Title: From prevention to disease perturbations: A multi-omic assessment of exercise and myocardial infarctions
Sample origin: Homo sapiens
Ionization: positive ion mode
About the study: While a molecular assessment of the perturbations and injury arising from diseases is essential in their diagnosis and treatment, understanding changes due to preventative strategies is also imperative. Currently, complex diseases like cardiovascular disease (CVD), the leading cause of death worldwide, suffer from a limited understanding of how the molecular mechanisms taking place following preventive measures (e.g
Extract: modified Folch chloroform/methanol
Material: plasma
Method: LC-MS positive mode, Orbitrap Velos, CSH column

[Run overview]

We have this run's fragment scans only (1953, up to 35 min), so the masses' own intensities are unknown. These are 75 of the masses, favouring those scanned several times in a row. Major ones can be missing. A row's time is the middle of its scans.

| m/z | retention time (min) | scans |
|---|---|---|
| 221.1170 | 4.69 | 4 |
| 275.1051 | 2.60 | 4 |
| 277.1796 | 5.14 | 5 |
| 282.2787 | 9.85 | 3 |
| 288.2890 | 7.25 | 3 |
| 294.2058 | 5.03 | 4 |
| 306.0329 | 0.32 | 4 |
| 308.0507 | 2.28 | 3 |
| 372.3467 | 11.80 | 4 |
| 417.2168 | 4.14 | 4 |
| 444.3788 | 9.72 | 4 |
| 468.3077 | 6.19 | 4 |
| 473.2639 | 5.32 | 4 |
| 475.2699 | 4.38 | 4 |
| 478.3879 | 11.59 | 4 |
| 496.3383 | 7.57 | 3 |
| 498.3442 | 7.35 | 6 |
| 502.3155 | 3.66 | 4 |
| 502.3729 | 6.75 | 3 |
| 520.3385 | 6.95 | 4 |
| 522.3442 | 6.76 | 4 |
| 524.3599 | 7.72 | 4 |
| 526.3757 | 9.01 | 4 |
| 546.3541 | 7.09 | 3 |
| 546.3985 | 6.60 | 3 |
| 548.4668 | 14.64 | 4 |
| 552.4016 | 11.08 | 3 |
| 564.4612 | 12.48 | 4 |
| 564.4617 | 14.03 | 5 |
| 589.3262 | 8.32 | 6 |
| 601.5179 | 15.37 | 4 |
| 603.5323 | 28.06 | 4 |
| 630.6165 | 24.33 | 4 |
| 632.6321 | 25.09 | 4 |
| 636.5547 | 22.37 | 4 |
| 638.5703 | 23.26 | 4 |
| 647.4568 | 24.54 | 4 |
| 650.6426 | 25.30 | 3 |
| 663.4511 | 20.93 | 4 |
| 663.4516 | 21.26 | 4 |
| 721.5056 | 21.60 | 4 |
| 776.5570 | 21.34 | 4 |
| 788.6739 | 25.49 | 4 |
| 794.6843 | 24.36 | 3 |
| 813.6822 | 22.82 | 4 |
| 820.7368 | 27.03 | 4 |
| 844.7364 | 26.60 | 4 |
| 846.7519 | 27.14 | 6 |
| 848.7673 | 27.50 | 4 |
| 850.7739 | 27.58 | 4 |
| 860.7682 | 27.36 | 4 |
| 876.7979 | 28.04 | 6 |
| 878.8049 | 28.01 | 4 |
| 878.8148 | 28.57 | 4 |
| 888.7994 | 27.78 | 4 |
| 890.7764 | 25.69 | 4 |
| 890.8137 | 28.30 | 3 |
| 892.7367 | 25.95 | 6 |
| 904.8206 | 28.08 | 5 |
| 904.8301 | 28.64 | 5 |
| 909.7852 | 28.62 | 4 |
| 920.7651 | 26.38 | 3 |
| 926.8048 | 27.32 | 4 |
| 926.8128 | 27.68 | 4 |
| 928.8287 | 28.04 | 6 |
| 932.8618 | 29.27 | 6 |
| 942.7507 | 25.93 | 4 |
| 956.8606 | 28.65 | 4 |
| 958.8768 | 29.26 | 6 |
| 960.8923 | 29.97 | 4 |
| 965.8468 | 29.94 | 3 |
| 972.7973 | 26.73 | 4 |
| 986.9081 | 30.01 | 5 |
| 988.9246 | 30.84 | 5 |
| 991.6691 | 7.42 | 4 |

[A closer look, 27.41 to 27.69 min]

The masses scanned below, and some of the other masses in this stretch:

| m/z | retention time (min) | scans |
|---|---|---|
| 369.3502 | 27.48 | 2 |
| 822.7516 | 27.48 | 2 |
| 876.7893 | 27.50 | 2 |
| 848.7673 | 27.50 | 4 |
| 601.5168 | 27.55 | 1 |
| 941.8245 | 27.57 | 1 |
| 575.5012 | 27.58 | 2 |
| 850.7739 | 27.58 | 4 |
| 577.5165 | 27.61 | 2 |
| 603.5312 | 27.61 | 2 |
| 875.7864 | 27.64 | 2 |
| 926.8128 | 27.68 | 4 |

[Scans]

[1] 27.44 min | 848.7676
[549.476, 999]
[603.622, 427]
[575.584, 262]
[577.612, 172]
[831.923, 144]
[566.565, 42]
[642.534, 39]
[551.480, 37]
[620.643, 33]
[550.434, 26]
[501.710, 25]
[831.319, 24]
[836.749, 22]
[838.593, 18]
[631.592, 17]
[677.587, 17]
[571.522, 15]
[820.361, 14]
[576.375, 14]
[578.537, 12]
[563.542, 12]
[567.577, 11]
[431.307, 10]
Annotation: Tentative composition C53H102NO6+.

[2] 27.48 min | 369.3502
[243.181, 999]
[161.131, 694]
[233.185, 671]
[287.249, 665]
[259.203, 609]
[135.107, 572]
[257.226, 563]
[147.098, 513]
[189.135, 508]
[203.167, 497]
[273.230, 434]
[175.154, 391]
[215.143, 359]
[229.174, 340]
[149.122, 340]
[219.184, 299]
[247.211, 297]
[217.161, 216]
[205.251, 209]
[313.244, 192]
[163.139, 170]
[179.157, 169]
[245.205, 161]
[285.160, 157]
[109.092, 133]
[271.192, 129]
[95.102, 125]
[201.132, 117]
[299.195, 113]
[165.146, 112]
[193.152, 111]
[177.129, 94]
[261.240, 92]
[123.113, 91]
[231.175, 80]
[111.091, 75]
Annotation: Tentative composition C27H45+. This scan alone may not settle the call. Much of the strong signal is not assigned to this ion.

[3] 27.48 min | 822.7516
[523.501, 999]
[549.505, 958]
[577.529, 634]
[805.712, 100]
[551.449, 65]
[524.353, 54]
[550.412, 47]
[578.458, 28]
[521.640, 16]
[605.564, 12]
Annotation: Tentative composition C51H100NO6+.

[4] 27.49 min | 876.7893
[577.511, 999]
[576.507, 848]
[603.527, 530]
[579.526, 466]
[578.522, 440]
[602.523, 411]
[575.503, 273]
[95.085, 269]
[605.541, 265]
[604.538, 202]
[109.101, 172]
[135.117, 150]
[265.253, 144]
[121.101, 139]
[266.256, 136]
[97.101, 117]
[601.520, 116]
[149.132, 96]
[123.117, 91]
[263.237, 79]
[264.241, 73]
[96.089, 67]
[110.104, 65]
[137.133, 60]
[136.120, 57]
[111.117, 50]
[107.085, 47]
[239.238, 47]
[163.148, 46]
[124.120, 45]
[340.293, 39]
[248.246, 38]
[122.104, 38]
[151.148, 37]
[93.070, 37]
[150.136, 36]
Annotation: The ion is C55H104NO6+. What was isolated is the M+2 isotope of that ion.

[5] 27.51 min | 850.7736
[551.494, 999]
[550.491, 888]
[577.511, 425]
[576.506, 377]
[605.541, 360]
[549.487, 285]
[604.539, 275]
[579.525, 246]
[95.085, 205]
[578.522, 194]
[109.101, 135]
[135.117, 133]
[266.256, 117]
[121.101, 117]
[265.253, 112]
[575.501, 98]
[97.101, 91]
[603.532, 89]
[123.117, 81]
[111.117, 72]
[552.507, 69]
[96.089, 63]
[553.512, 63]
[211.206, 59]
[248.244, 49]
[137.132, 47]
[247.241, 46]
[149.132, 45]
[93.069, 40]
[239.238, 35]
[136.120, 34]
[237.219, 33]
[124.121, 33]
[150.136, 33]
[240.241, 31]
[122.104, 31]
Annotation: The ion is C53H102NO6+. What was isolated is the M+2 isotope of that ion.

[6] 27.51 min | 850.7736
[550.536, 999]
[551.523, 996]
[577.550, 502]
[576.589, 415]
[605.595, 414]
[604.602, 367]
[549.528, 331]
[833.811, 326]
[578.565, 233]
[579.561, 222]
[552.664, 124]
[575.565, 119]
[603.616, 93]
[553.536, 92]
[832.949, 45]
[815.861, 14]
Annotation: Tentative composition C53H102NO6+. What was isolated is the M+2 isotope of that ion.

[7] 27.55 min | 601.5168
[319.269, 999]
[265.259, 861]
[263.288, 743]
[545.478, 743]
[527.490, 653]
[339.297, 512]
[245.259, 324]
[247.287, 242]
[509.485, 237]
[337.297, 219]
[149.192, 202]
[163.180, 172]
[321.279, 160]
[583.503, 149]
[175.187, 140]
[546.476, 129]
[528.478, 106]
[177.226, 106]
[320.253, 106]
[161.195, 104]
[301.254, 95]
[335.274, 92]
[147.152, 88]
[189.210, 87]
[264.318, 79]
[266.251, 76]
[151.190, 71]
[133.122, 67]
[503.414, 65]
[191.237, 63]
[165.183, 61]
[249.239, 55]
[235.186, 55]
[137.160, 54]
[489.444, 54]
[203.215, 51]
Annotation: Tentative composition C39H69O4+. This scan alone may not settle the call. Much of the strong signal is not assigned to this ion.

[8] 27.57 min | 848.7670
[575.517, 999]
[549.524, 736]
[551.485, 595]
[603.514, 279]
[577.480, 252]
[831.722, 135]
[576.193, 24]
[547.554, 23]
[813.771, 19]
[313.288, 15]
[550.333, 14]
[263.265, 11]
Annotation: Tentative composition C53H102NO6+.

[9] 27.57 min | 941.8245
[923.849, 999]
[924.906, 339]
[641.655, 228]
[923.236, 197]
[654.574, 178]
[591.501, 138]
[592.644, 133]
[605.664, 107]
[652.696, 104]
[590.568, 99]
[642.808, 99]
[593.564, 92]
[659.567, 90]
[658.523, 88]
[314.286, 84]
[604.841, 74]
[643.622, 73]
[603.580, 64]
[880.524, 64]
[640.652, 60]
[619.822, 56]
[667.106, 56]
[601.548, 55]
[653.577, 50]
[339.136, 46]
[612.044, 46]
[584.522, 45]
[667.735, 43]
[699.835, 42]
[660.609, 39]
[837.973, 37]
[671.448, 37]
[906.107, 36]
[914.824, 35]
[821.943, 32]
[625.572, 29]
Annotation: The ion is C59H109N2O6+. Another ion of the same compound would help confirm this.

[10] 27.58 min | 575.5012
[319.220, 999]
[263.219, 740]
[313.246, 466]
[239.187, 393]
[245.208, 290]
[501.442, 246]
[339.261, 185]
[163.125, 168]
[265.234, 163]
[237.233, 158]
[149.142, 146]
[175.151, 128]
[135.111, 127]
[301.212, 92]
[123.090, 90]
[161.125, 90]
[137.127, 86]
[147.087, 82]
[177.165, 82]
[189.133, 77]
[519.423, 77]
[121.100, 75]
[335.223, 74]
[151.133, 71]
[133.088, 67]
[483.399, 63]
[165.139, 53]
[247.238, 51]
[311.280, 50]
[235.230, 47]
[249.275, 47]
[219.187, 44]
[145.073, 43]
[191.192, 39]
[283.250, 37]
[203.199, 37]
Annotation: Tentative composition C37H67O4+. This scan alone may not settle the call. Much of the strong signal is not assigned to this ion.

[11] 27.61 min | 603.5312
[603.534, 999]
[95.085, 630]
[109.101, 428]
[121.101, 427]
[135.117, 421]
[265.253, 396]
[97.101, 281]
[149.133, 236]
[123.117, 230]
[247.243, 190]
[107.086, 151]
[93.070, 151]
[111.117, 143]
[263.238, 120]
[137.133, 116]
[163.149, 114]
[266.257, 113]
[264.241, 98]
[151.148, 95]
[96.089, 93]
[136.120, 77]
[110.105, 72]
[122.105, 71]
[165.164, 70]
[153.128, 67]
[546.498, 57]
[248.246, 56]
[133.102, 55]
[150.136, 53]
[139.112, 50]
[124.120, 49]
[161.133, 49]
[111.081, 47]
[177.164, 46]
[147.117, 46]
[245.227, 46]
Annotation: The ion is C39H71O4+. Estimated probability 1.00.
Assigned peaks: 603.534 = C39H71O4+ precursor; 265.253 = C18H33O+; 263.238 = C18H31O+; 247.243 = C18H31+; 245.227 = C18H29+; 177.164 = C13H21+; 165.164 = C12H21+; 163.149 = C12H19+; 161.133 = C12H17+; 153.128 = C10H17O+; 151.148 = C11H19+; 149.133 = C11H17+; 147.117 = C11H15+; 139.112 = C9H15O+; 137.133 = C10H17+; 135.117 = C10H15+; 133.102 = C10H13+; 123.117 = C9H15+; 121.101 = C9H13+; 111.117 = C8H15+; 111.081 = C7H11O+; 109.101 = C8H13+; 107.086 = C8H11+; 97.101 = C7H13+; 95.085 = C7H11+; 93.070 = C7H9+

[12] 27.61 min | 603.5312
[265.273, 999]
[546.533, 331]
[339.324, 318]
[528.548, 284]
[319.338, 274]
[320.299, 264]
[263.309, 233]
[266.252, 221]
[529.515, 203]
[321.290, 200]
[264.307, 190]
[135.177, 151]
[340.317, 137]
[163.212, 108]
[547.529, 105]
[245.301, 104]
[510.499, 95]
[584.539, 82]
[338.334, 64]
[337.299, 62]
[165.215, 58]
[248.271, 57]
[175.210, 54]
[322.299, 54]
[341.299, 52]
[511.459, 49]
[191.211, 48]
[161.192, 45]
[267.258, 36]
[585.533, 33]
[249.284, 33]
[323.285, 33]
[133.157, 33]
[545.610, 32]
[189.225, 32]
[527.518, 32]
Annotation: The ion is C39H71O4+. This scan alone may not settle the call. Much of the strong signal is not assigned to this ion.

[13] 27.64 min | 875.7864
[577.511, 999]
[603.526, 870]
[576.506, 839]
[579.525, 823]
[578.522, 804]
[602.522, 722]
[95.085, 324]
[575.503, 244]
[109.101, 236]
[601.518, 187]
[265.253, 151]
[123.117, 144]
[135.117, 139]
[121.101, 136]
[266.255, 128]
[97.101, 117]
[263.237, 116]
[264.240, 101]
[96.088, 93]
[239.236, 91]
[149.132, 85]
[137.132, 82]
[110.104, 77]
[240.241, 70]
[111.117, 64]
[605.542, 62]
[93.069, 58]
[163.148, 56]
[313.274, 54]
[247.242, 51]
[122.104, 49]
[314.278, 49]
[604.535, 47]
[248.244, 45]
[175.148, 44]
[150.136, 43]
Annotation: The ion is C55H104NO6+. What was isolated is the M+1 isotope of that ion.

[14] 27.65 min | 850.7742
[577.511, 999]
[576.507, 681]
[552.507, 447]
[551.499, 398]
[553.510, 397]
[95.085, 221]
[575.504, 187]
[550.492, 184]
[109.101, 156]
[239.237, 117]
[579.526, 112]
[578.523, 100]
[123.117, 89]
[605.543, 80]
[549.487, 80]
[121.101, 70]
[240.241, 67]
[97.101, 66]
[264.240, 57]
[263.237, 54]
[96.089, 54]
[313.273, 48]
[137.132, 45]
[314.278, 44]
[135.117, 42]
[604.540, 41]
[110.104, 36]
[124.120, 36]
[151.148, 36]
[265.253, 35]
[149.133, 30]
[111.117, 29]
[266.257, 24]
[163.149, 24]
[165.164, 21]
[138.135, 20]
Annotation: The ion is C53H102NO6+. What was isolated is the M+2 isotope of that ion.

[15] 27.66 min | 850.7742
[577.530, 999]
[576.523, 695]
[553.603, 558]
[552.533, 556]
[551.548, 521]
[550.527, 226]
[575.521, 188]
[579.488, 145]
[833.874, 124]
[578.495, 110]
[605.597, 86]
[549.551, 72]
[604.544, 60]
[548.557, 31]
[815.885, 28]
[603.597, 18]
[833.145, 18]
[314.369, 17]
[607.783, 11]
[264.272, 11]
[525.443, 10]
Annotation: The ion is C53H102NO6+. What was isolated is the M+2 isotope of that ion.

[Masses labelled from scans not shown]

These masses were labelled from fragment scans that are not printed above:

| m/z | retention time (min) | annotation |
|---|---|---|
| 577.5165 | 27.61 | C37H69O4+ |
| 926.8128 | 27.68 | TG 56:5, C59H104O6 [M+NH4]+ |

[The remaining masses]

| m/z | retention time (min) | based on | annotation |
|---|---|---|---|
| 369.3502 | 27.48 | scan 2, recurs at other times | tentatively C27H45+ (the spectrum may be mixed) (perhaps background, or a peak's tail) |
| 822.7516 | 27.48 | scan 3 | tentatively C51H100NO6+ |
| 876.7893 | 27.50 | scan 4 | perhaps an isotope peak of C55H104NO6+ |
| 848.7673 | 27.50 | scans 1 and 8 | tentatively C53H102NO6+ |
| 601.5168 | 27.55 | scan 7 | tentatively C39H69O4+ (the spectrum may be mixed) |
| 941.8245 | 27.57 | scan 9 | probably C59H109N2O6+ |
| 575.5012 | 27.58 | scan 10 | tentatively C37H67O4+ (the spectrum may be mixed) |
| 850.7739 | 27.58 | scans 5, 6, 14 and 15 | perhaps an isotope peak of C53H102NO6+ |
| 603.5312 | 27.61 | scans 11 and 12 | C39H71O4+ |
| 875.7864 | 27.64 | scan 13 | perhaps an isotope peak of C55H104NO6+ |